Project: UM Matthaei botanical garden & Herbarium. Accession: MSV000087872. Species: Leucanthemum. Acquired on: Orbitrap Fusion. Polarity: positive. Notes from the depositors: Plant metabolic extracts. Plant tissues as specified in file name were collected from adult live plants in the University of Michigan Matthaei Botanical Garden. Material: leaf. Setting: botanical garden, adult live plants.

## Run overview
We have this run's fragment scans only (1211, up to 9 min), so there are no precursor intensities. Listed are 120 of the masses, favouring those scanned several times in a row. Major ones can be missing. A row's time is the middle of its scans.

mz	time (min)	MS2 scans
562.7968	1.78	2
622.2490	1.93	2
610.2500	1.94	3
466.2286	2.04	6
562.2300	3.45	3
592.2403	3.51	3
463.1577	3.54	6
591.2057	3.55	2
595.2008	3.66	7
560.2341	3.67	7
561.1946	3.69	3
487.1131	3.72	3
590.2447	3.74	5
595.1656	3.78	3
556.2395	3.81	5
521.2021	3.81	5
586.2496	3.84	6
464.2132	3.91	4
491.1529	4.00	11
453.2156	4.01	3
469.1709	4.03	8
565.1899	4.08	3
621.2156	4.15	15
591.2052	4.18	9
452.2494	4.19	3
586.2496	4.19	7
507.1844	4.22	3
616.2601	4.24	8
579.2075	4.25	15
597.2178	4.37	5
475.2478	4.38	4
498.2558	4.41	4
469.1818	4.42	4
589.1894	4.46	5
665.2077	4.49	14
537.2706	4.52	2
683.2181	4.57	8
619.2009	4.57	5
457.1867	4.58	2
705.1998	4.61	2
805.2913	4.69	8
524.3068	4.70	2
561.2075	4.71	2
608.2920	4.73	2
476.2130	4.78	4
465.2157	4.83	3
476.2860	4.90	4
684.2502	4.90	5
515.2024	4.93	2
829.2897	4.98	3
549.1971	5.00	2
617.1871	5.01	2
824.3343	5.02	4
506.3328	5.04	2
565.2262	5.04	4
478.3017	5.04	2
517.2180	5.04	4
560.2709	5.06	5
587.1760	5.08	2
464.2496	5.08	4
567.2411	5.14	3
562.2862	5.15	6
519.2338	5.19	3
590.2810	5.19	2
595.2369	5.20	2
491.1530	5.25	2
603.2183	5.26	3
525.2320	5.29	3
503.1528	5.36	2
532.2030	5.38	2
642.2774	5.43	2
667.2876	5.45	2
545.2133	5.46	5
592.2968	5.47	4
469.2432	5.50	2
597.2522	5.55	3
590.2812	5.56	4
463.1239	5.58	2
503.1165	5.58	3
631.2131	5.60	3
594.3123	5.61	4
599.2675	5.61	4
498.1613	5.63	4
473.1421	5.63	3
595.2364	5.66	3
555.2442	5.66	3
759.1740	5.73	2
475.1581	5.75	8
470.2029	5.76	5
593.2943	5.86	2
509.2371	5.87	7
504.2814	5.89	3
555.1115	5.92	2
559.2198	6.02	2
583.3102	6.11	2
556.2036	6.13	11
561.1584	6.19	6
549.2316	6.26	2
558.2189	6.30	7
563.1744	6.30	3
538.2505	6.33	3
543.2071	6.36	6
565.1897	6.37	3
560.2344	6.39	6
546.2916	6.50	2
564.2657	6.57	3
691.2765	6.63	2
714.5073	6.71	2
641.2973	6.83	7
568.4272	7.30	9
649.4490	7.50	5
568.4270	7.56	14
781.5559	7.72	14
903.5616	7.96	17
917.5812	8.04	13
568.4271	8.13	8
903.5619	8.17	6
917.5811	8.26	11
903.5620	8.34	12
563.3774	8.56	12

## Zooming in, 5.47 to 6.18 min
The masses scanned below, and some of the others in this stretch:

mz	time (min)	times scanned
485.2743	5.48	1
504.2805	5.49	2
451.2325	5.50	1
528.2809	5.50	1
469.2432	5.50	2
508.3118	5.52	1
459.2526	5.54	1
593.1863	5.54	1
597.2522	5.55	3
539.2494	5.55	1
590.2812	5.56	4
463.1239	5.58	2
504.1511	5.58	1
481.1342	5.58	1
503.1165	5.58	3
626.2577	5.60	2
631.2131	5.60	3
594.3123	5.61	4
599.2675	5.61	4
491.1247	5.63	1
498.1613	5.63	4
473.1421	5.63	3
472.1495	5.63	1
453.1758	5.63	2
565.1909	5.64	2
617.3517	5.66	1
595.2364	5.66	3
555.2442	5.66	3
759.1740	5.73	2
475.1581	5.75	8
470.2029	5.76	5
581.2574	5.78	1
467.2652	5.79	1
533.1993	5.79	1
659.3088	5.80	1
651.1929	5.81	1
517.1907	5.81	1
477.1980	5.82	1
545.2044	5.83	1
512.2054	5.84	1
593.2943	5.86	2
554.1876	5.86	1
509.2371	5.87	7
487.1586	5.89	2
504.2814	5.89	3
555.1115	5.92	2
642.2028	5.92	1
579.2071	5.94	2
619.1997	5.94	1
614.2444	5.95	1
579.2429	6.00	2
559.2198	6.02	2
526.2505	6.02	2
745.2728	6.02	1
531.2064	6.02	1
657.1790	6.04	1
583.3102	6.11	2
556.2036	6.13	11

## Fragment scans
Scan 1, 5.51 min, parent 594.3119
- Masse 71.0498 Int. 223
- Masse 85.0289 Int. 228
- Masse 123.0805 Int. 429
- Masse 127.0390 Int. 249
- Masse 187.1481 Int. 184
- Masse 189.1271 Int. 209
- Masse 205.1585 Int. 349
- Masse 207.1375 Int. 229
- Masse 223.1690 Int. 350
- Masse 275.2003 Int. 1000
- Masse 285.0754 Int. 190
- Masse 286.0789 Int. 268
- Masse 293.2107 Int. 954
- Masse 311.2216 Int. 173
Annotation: C27H48NO13+; most likely C27H44O13 as [M+NH4]+. No structure assigned. (p = 0.85).
Peak assignments: 71.0498 C4H7O+; 85.0289 C4H5O2+; 123.0805 C8H11O+; 127.0390 C6H7O3+; 187.1481 C14H19+; 189.1271 C13H17O+; 205.1585 C14H21O+; 207.1375 C13H19O2+; 223.1690 C14H23O2+; 275.2003 C18H27O2+; 285.0754 C16H13O5+; 293.2107 C18H29O3+; 311.2216 C18H31O4+

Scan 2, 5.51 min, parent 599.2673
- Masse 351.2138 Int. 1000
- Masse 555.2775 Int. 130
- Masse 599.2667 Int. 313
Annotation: Elutes with scan 1, and together they fit one molecule, C27H44O13, as [M+NH4]+ there and [M+Na]+ here. The ion is then C27H44NaO13+.
Peak assignments: 351.2138 C18H32NaO5+; 555.2775 C26H44NaO11+; 599.2667 C27H44NaO13+ (precursor)

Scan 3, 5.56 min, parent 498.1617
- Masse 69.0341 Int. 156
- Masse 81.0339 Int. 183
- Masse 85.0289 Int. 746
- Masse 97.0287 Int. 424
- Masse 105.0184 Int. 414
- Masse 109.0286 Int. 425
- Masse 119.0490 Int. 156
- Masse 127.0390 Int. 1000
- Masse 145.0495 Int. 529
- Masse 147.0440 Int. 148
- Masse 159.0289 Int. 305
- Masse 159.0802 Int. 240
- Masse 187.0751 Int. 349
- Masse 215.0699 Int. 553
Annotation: C22H28NO12+; most likely C22H24O12 as [M+NH4]+. No structure assigned. (p = 0.99).
Peak assignments: 69.0341 C4H5O+; 81.0339 C5H5O+; 85.0289 C4H5O2+; 97.0287 C5H5O2+; 105.0184 C3H5O4+; 109.0286 C6H5O2+; 119.0490 C8H7O+; 127.0390 C6H7O3+; 145.0495 C6H9O4+; 147.0440 C9H7O2+; 159.0289 C6H7O5+; 159.0802 C11H11O+; 187.0751 C12H11O2+; 215.0699 C13H11O3+

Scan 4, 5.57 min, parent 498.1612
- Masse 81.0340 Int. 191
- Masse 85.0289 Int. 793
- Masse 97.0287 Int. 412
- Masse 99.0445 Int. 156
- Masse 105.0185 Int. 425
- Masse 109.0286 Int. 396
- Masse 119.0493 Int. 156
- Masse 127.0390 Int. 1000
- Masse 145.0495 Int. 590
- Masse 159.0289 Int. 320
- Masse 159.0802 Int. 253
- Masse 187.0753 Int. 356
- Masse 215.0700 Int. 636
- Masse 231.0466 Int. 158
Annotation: C22H28NO12+; most likely C22H24O12 as [M+NH4]+. No structure assigned. (p = 0.99).
Peak assignments: 81.0340 C5H5O+; 85.0289 C4H5O2+; 97.0287 C5H5O2+; 99.0445 C5H7O2+; 105.0185 C3H5O4+; 109.0286 C6H5O2+; 119.0493 C8H7O+; 127.0390 C6H7O3+; 145.0495 C6H9O4+; 159.0289 C6H7O5+; 159.0802 C11H11O+; 187.0753 C12H11O2+; 215.0700 C13H11O3+

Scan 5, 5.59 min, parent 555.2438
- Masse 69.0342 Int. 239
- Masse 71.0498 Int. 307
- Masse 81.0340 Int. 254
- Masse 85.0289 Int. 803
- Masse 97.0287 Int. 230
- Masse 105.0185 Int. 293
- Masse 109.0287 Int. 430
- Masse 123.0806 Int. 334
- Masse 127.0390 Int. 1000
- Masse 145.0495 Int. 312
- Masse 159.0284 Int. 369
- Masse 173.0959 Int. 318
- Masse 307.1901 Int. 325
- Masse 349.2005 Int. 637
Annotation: C27H39O12+; most likely C27H38O12 as [M+H]+. No structure assigned. (p = 0.90).
Peak assignments: 69.0342 C4H5O+; 71.0498 C4H7O+; 81.0340 C5H5O+; 85.0289 C4H5O2+; 97.0287 C5H5O2+; 105.0185 C3H5O4+; 109.0287 C6H5O2+; 123.0806 C8H11O+; 127.0390 C6H7O3+; 145.0495 C6H9O4+; 159.0284 C6H7O5+; 173.0959 C12H13O+; 307.1901 C18H27O4+; 349.2005 C20H29O5+

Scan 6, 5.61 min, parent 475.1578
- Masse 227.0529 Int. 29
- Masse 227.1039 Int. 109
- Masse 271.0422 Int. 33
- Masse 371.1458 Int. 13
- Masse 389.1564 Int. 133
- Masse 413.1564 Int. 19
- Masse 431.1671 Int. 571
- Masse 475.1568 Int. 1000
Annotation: C22H28NaO10+; most likely C22H28O10 as [M+Na]+. No structure assigned. (p = 0.97).
Peak assignments: 227.0529 C8H12NaO6+; 227.1039 C13H16NaO2+; 271.0422 C9H12NaO8+; 389.1564 C19H26NaO7+; 431.1671 C21H28NaO8+; 475.1568 C22H28NaO10+ (precursor)

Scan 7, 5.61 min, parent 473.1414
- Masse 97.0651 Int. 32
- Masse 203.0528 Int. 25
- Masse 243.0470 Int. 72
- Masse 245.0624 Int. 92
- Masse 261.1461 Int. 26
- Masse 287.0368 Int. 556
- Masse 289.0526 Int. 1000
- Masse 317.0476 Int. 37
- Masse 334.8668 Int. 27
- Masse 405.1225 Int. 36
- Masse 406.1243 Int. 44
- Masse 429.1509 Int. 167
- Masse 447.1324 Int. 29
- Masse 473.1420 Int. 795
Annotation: C22H26NaO10+; most likely C22H26O10 as [M+Na]+. No structure assigned. (p = 0.88). Likely class: Fatty Acyls.
Peak assignments: 243.0470 C8H12NaO7+; 245.0624 C8H14NaO7+; 287.0368 C9H12NaO9+; 289.0526 C9H14NaO9+; 429.1509 C21H26NaO8+; 473.1420 C22H26NaO10+ (precursor)

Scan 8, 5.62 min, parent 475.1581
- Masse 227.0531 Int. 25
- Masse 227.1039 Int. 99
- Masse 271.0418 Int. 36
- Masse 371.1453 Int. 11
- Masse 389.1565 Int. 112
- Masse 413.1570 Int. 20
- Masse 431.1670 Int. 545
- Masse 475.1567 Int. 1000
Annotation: C22H28NaO10+; most likely C22H28O10 as [M+Na]+. No structure assigned. (p = 0.97).
Peak assignments: 227.0531 C8H12NaO6+; 227.1039 C13H16NaO2+; 271.0418 C9H12NaO8+; 389.1565 C19H26NaO7+; 431.1670 C21H28NaO8+; 475.1567 C22H28NaO10+ (precursor)

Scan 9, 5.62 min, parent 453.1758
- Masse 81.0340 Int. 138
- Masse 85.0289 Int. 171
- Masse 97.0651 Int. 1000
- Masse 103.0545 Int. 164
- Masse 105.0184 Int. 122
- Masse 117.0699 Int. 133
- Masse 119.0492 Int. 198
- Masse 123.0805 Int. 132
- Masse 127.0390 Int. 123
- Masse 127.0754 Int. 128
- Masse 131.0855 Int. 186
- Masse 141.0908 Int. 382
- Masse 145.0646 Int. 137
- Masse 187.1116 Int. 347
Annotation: Ion formula C22H29O10+; adduct and structure open. (p = 1.00).
Peak assignments: 81.0340 C5H5O+; 85.0289 C4H5O2+; 97.0651 C6H9O+; 103.0545 C8H7+; 105.0184 C3H5O4+; 117.0699 C9H9+; 119.0492 C8H7O+; 123.0805 C8H11O+; 127.0390 C6H7O3+; 127.0754 C7H11O2+; 131.0855 C10H11+; 141.0908 C8H13O2+; 145.0646 C10H9O+; 187.1116 C13H15O+

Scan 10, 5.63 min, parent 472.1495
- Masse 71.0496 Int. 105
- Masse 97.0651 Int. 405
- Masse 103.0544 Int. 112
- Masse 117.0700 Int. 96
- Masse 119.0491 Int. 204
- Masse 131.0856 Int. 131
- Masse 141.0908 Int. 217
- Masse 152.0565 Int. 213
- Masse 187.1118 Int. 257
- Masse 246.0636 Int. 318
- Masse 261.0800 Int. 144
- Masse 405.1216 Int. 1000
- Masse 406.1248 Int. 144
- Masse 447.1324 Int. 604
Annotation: By mass alone: 131.0856 C10H11+, 117.0700 C9H9+, 103.0544 C8H7+, 97.0651 C6H9O+, 71.0496 C4H7O+. No confident formula. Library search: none.

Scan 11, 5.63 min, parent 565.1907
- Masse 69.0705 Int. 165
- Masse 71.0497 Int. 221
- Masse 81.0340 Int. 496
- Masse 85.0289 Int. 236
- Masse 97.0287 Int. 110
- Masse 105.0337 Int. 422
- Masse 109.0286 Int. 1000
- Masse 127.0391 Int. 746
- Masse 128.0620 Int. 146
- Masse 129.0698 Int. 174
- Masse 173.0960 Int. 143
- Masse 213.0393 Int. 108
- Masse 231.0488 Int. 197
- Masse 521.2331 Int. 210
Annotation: C27H33O13+; most likely C27H32O13 as [M+H]+. No structure assigned. (p = 0.72).
Peak assignments: 69.0705 C5H9+; 71.0497 C4H7O+; 81.0340 C5H5O+; 85.0289 C4H5O2+; 97.0287 C5H5O2+; 105.0337 C7H5O+; 109.0286 C6H5O2+; 127.0391 C6H7O3+; 128.0620 C10H8+•; 129.0698 C10H9+; 173.0960 C12H13O+; 213.0393 C9H9O6+

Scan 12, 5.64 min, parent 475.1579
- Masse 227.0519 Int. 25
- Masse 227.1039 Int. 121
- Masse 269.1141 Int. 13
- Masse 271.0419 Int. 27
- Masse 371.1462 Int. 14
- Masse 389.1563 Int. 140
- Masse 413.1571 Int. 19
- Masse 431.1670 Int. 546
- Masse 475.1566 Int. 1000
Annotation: C22H28NaO10+; most likely C22H28O10 as [M+Na]+. No structure assigned. (p = 0.96).
Peak assignments: 227.0519 C8H12NaO6+; 227.1039 C13H16NaO2+; 271.0419 C9H12NaO8+; 389.1563 C19H26NaO7+; 431.1670 C21H28NaO8+; 475.1566 C22H28NaO10+ (precursor)

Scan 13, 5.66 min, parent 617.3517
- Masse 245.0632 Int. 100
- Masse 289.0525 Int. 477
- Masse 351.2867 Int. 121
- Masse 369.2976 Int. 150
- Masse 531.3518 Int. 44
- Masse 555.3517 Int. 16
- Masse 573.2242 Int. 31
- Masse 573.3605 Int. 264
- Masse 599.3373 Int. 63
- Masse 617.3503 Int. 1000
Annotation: C29H54NaO12+; most likely C29H54O12 as [M+Na]+. No structure assigned. (p = 0.88).
Peak assignments: 245.0632 C8H14NaO7+; 289.0525 C9H14NaO9+; 351.2867 C20H40NaO3+; 369.2976 C20H42NaO4+; 531.3518 C26H52NaO9+; 573.3605 C28H54NaO10+; 617.3503 C29H54NaO12+ (precursor)

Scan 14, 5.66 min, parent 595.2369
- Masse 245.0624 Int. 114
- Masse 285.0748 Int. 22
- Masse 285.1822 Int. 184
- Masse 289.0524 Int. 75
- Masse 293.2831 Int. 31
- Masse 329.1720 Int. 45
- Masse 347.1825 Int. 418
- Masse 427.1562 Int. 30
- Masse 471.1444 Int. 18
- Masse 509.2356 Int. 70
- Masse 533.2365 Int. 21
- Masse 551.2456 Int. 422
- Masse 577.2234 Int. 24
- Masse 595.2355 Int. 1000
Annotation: C27H40NaO13+; most likely C27H40O13 as [M+Na]+. No structure assigned. (p = 0.99).
Peak assignments: 245.0624 C8H14NaO7+; 285.1822 C17H26NaO2+; 289.0524 C9H14NaO9+; 329.1720 C18H26NaO4+; 347.1825 C18H28NaO5+; 427.1562 C18H28NaO10+; 509.2356 C24H38NaO10+; 533.2365 C26H38NaO10+; 551.2456 C26H40NaO11+; 577.2234 C27H38NaO12+; 595.2355 C27H40NaO13+ (precursor)

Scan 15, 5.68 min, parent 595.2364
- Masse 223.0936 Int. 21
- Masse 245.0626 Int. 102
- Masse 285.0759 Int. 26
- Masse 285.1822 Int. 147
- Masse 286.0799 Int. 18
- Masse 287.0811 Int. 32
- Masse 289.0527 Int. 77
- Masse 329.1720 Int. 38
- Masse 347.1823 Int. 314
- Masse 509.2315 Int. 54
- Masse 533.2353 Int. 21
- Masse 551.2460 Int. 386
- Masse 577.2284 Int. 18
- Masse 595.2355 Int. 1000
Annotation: C27H40NaO13+; most likely C27H40O13 as [M+Na]+. No structure assigned. (p = 0.99).
Peak assignments: 223.0936 C10H16NaO4+; 245.0626 C8H14NaO7+; 285.0759 C16H13O5+; 285.1822 C17H26NaO2+; 289.0527 C9H14NaO9+; 329.1720 C18H26NaO4+; 347.1823 C18H28NaO5+; 533.2353 C26H38NaO10+; 551.2460 C26H40NaO11+; 577.2284 C27H38NaO12+; 595.2355 C27H40NaO13+ (precursor)

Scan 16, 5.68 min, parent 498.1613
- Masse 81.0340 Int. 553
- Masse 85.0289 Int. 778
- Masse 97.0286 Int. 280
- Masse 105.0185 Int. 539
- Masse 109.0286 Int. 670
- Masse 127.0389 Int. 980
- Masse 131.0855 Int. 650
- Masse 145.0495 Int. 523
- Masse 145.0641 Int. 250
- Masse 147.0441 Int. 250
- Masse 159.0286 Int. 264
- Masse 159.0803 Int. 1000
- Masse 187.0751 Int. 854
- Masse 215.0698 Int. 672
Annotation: C22H28NO12+; most likely C22H24O12 as [M+NH4]+. No structure assigned. (p = 0.98).
Peak assignments: 81.0340 C5H5O+; 85.0289 C4H5O2+; 97.0286 C5H5O2+; 105.0185 C3H5O4+; 109.0286 C6H5O2+; 127.0389 C6H7O3+; 131.0855 C10H11+; 145.0495 C6H9O4+; 145.0641 C10H9O+; 147.0441 C9H7O2+; 159.0286 C6H7O5+; 159.0803 C11H11O+; 187.0751 C12H11O2+; 215.0698 C13H11O3+

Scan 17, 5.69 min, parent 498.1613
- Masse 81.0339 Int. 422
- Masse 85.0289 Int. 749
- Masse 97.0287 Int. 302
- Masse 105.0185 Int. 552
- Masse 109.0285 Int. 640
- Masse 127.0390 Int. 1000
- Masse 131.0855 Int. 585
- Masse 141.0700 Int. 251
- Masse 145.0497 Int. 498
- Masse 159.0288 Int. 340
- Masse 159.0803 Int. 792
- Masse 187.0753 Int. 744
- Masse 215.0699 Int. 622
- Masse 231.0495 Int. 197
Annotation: C22H28NO12+; most likely C22H24O12 as [M+NH4]+. No structure assigned. (p = 0.98).
Peak assignments: 81.0339 C5H5O+; 85.0289 C4H5O2+; 97.0287 C5H5O2+; 105.0185 C3H5O4+; 109.0285 C6H5O2+; 127.0390 C6H7O3+; 131.0855 C10H11+; 141.0700 C11H9+; 145.0497 C6H9O4+; 159.0288 C6H7O5+; 159.0803 C11H11O+; 187.0753 C12H11O2+; 215.0699 C13H11O3+; 231.0495 C9H11O7+

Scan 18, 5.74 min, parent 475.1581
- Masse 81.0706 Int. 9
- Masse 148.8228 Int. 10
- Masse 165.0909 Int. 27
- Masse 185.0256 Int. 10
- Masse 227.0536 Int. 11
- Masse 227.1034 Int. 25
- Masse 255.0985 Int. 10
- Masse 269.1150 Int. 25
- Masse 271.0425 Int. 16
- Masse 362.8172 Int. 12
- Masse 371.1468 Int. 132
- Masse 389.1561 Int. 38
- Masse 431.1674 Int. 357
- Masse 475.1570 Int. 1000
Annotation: C22H28NaO10+; most likely C22H28O10 as [M+Na]+. No structure assigned. (p = 0.94).
Peak assignments: 165.0909 C10H13O2+; 227.1034 C13H16NaO2+; 269.1150 C15H18NaO3+; 271.0425 C9H12NaO8+; 371.1468 C19H24NaO6+; 389.1561 C19H26NaO7+; 431.1674 C21H28NaO8+; 475.1570 C22H28NaO10+ (precursor)

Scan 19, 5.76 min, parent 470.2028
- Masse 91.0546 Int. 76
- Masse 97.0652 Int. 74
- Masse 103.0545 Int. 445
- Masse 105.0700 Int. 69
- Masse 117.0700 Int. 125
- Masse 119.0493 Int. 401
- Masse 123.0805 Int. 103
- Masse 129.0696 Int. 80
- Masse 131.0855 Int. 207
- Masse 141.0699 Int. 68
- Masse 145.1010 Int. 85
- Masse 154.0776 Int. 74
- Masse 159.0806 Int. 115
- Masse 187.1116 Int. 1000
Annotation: Elutes with scan 6, and the two masses fit one molecule, C22H28O10, as [M+Na]+ there and [M+NH4]+ here. The ion is then C22H32NO10+.
Peak assignments: 91.0546 C7H7+; 97.0652 C6H9O+; 103.0545 C8H7+; 105.0700 C8H9+; 117.0700 C9H9+; 119.0493 C8H7O+; 123.0805 C8H11O+; 129.0696 C10H9+; 131.0855 C10H11+; 141.0699 C11H9+; 145.1010 C11H13+; 159.0806 C11H11O+; 187.1116 C13H15O+

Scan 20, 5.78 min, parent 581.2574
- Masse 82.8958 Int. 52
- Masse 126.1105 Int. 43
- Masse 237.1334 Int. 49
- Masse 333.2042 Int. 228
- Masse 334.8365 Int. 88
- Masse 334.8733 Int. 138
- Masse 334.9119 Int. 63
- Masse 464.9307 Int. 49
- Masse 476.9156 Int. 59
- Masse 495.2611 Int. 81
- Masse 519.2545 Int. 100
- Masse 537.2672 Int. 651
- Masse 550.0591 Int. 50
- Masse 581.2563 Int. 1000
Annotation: Tentative composition C27H42NaO12+. (p = 0.70).
Peak assignments: 237.1334 C10H21O6+; 333.2042 C18H30NaO4+; 495.2611 C26H39O9+; 519.2545 C26H40NaO9+; 537.2672 C26H42NaO10+; 581.2563 C27H42NaO12+ (precursor)

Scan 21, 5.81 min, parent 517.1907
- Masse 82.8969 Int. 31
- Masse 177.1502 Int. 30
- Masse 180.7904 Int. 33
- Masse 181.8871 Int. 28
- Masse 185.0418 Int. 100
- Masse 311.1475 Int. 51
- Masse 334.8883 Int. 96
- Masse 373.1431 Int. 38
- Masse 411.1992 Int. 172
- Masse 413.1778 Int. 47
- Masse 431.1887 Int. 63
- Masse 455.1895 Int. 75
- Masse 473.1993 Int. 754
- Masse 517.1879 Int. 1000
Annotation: C21H34NaO13+; most likely C21H34O13 as [M+Na]+. No structure assigned. (p = 0.93).
Peak assignments: 185.0418 C6H10NaO5+; 311.1475 C14H24NaO6+; 411.1992 C19H32NaO8+; 413.1778 C18H30NaO9+; 431.1887 C18H32NaO10+; 455.1895 C20H32NaO10+; 473.1993 C20H34NaO11+; 517.1879 C21H34NaO13+ (precursor)

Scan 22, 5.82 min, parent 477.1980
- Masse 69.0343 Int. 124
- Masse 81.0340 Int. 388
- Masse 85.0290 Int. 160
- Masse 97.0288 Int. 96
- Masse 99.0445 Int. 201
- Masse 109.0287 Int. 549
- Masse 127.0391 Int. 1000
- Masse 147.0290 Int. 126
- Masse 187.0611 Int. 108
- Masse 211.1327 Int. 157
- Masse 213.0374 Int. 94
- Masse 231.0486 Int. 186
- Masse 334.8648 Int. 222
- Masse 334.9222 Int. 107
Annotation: Tentative composition C21H33O12+. (p = 0.60).
Peak assignments: 69.0343 C4H5O+; 81.0340 C5H5O+; 85.0290 C4H5O2+; 97.0288 C5H5O2+; 99.0445 C5H7O2+; 109.0287 C6H5O2+; 127.0391 C6H7O3+; 147.0290 C5H7O5+; 187.0611 C8H11O5+; 211.1327 C12H19O3+

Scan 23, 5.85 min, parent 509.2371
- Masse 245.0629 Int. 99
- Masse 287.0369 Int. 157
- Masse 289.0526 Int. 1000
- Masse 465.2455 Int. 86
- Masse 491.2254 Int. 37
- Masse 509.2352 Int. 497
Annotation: C24H38NaO10+; most likely C24H38O10 as [M+Na]+. No structure assigned. (p = 0.99).
Peak assignments: 245.0629 C8H14NaO7+; 287.0369 C9H12NaO9+; 289.0526 C9H14NaO9+; 465.2455 C23H38NaO8+; 509.2352 C24H38NaO10+ (precursor)

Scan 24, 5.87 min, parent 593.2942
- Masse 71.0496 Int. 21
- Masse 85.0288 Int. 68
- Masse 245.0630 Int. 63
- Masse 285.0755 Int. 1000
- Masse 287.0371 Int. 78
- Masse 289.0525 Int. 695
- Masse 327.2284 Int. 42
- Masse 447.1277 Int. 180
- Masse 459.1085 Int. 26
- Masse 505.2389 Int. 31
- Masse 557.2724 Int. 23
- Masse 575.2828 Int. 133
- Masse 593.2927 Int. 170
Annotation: Tentatively C=C1C(OC2OC(COC(=O)CC(=O)O)C(O)C(O)C2O)CC2C(C)(C)C(O)CCC2(C)C1CCC(C)=CCO or a related isomer (C29H46O11, [M+Na]+). (p = 0.51). Likely class: Prenol lipids.
Peak assignments: 85.0288 C4H5O2+; 245.0630 C8H14NaO7+; 285.0755 C16H13O5+; 287.0371 C9H12NaO9+; 289.0525 C9H14NaO9+; 327.2284 C20H32NaO2+; 575.2828 C29H44NaO10+; 593.2927 C29H46NaO11+ (precursor)
Ranked candidates for C29H46O11 [M+Na]+: C=C1C(OC2OC(COC(=O)CC(=O)O)C(O)C(O)C2O)CC2C(C)(C)C(O)CCC2(C)C1CCC(C)=CCO 36%; none of these 64%

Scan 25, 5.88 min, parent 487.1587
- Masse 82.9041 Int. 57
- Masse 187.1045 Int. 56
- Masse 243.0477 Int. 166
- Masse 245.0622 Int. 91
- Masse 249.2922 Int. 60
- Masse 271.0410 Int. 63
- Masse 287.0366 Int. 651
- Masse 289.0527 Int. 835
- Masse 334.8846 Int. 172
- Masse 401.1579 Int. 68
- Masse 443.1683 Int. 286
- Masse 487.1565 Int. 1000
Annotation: C23H28NaO10+; most likely C23H28O10 as [M+Na]+. No structure assigned. (p = 0.97). Likely class: Fatty Acyls.
Peak assignments: 243.0477 C8H12NaO7+; 245.0622 C8H14NaO7+; 287.0366 C9H12NaO9+; 289.0527 C9H14NaO9+; 401.1579 C20H26NaO7+; 443.1683 C22H28NaO8+; 487.1565 C23H28NaO10+ (precursor)

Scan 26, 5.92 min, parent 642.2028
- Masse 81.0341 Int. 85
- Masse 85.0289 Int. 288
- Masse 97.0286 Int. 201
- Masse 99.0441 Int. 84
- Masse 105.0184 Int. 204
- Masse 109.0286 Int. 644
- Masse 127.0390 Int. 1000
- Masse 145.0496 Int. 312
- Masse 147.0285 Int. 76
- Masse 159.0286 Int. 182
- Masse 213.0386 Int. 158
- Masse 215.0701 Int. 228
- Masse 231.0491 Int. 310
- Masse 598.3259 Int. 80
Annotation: C28H36NO16+; most likely C28H32O16 as [M+NH4]+. No structure assigned. (p = 0.84).
Peak assignments: 81.0341 C5H5O+; 85.0289 C4H5O2+; 97.0286 C5H5O2+; 99.0441 C5H7O2+; 105.0184 C3H5O4+; 109.0286 C6H5O2+; 127.0390 C6H7O3+; 145.0496 C6H9O4+; 147.0285 C5H7O5+; 159.0286 C6H7O5+; 213.0386 C9H9O6+; 215.0701 C13H11O3+; 231.0491 C9H11O7+

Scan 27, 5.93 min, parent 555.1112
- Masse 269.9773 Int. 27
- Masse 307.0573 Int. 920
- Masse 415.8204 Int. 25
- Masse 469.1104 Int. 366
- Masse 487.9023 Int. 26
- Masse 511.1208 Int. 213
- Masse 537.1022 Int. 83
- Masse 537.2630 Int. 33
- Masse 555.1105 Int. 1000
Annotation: Likely Biochanin A 7-(6-malonylglucoside), COc1ccc(-c2coc3cc(OC4OC(COC(=O)CC(=O)O)C(O)C(O)C4O)cc(O)c3c2=O)cc1 or a close isomer (C25H24O13, [M+Na]+). (p = 0.71).
Peak assignments: 307.0573 C16H12NaO5+; 469.1104 C22H22NaO10+; 511.1208 C24H24NaO11+; 537.1022 C25H22NaO12+; 555.1105 C25H24NaO13+ (precursor)
Ranked candidates for C25H24O13 [M+Na]+: Biochanin A 7-(6-malonylglucoside), COc1ccc(-c2coc3cc(OC4OC(COC(=O)CC(=O)O)C(O)C(O)C4O)cc(O)c3c2=O)cc1 11%; COc1ccc(-c2cc(=O)c3c(O)cc(OC4OC(COC(=O)CC(=O)O)C(O)C(O)C4O)cc3o2)cc1 7%; none of these 82%

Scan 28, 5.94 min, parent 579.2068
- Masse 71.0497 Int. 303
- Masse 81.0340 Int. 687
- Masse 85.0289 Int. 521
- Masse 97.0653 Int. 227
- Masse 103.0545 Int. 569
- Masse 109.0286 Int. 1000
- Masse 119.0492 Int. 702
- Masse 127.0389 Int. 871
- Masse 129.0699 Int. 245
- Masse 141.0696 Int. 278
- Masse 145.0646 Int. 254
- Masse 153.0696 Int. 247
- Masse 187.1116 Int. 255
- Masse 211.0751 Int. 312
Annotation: Tentative composition C28H35O13+. (p = 0.77).
Peak assignments: 71.0497 C4H7O+; 81.0340 C5H5O+; 85.0289 C4H5O2+; 97.0653 C6H9O+; 103.0545 C8H7+; 109.0286 C6H5O2+; 119.0492 C8H7O+; 127.0389 C6H7O3+; 129.0699 C10H9+; 141.0696 C11H9+; 145.0646 C10H9O+; 153.0696 C12H9+; 187.1116 C13H15O+; 211.0751 C14H11O2+

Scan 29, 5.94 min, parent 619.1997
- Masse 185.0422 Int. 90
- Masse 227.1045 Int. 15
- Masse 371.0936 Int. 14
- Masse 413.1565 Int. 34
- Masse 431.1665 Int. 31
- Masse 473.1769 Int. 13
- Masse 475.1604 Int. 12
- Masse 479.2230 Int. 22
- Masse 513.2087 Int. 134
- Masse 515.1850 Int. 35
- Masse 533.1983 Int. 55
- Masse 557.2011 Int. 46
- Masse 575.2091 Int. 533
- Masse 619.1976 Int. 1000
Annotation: C28H36NaO14+; most likely C28H36O14 as [M+Na]+. No structure assigned. (p = 0.93).
Peak assignments: 185.0422 C6H10NaO5+; 413.1565 C21H26NaO7+; 431.1665 C21H28NaO8+; 513.2087 C26H34NaO9+; 533.1983 C25H34NaO11+; 557.2011 C27H34NaO11+; 575.2091 C27H36NaO12+; 619.1976 C28H36NaO14+ (precursor)

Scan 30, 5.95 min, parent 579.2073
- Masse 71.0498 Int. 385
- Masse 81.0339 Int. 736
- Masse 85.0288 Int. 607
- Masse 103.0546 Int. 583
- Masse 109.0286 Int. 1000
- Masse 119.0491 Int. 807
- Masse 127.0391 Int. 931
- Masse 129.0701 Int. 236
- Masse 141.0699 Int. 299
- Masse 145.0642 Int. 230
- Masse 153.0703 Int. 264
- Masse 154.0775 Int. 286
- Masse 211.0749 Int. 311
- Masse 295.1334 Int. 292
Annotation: Tentative composition C28H35O13+. (p = 0.77).
Peak assignments: 71.0498 C4H7O+; 81.0339 C5H5O+; 85.0288 C4H5O2+; 103.0546 C8H7+; 109.0286 C6H5O2+; 119.0491 C8H7O+; 127.0391 C6H7O3+; 129.0701 C10H9+; 141.0699 C11H9+; 145.0642 C10H9O+; 153.0703 C12H9+; 154.0775 C12H10+•; 211.0749 C14H11O2+; 295.1334 C19H19O3+

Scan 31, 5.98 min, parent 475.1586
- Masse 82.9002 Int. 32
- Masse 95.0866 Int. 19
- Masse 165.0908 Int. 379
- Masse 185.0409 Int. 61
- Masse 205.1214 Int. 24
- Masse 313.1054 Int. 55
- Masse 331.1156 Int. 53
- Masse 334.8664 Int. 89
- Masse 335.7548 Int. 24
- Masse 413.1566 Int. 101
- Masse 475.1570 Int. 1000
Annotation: Tentative composition C22H28NaO10+. A better scan would help confirm this. (p = 0.77).
Peak assignments: 95.0866 C7H11+; 165.0908 C10H13O2+; 313.1054 C16H18NaO5+; 331.1156 C16H20NaO6+; 413.1566 C21H26NaO7+; 475.1570 C22H28NaO10+ (precursor)

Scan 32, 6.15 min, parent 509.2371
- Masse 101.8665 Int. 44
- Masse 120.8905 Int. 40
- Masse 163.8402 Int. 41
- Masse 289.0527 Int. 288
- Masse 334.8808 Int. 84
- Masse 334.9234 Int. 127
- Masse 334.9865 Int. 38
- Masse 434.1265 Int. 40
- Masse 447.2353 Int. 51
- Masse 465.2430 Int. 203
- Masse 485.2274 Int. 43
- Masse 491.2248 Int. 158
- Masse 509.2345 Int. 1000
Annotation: Tentative composition C24H38NaO10+. A better scan would help confirm this.

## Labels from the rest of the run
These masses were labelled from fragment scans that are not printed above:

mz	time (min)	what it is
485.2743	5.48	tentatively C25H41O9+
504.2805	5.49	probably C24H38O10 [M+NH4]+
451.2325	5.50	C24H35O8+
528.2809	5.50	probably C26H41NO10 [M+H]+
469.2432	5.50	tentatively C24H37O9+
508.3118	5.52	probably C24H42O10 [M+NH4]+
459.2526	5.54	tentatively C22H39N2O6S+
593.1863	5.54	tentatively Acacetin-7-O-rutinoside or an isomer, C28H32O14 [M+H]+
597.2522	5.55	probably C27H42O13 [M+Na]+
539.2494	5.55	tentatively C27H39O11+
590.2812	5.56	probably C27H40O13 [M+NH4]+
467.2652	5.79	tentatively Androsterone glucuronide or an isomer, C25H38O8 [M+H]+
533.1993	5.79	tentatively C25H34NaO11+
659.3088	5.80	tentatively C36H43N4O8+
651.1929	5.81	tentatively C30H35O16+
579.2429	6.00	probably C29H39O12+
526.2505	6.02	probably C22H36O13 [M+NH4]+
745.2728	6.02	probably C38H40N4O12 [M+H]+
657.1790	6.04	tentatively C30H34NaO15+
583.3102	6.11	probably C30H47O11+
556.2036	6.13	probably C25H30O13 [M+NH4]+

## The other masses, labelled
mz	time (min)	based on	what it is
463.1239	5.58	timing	probably [M+H-H2O]+ of the molecule that gives 498.1613 (C22H24O12)
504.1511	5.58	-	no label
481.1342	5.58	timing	probably [M+H]+ of the molecule that gives 498.1613 (C22H24O12)
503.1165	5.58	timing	probably [M+Na]+ of the molecule that gives 498.1613 (C22H24O12)
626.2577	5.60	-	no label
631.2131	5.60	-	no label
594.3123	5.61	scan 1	probably C27H44O13 [M+NH4]+
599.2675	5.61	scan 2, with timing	probably [M+Na]+ of the molecule that gives 594.3123 (C27H44O13)
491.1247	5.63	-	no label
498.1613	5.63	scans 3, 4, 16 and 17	probably C22H24O12 [M+NH4]+
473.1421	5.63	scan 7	probably C22H26O10 [M+Na]+
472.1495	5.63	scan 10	no label
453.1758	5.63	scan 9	C22H29O10+
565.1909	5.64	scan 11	probably C27H32O13 [M+H]+
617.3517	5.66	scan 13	probably C29H54O12 [M+Na]+
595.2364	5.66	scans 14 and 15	probably C27H40O13 [M+Na]+
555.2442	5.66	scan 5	probably C27H38O12 [M+H]+
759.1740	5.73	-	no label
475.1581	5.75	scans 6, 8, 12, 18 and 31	probably C22H28O10 [M+Na]+
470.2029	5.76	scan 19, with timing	probably [M+NH4]+ of the molecule that gives 475.1581 (C22H28O10)
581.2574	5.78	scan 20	tentatively C27H42NaO12+
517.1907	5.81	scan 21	probably C21H34O13 [M+Na]+
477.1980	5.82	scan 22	tentatively C21H33O12+
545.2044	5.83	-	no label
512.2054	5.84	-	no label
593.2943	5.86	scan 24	tentatively C=C1C(OC2OC(COC(=O)CC(=O)O)C(O)C(O)C2O)CC2C(C)(C)C(O)CCC2(C)C1CCC(C)=CCO or an isomer, C29H46O11 [M+Na]+
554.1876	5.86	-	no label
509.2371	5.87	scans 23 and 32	probably C24H38O10 [M+Na]+
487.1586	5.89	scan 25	probably C23H28O10 [M+Na]+
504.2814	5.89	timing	probably [M+NH4]+ of the molecule that gives 509.2371 (C24H38O10)
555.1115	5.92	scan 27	likely Biochanin A 7-(6-malonylglucoside) or an isomer, C25H24O13 [M+Na]+
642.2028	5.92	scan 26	probably C28H32O16 [M+NH4]+
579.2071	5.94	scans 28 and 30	tentatively C28H35O13+
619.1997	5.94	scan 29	probably C28H36O14 [M+Na]+
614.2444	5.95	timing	probably [M+NH4]+ of the molecule that gives 619.1997 (C28H36O14)
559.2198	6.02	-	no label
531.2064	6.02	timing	probably [M+Na]+ of the molecule that gives 526.2505 (C22H36O13)

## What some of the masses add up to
- At 5.61 min, 2 masses probably come from one molecule, C27H44O13: 594.3123 [M+NH4]+ and 599.2675 [M+Na]+.
- At 5.63 min, 4 masses probably come from one molecule, C22H24O12: 498.1613 [M+NH4]+, 481.1342 [M+H]+, 503.1165 [M+Na]+ and 463.1239 [M+H-H2O]+.
- At 5.75 min, 2 masses probably come from one molecule, C22H28O10: 475.1581 [M+Na]+ and 470.2029 [M+NH4]+.
- At 5.87 min, 2 masses probably come from one molecule, C24H38O10: 509.2371 [M+Na]+ and 504.2814 [M+NH4]+.
- At 5.94 min, 2 masses probably come from one molecule, C28H36O14: 619.1997 [M+Na]+ and 614.2444 [M+NH4]+.
- At 6.02 min, 2 masses probably come from one molecule, C22H36O13: 526.2505 [M+NH4]+ and 531.2064 [M+Na]+.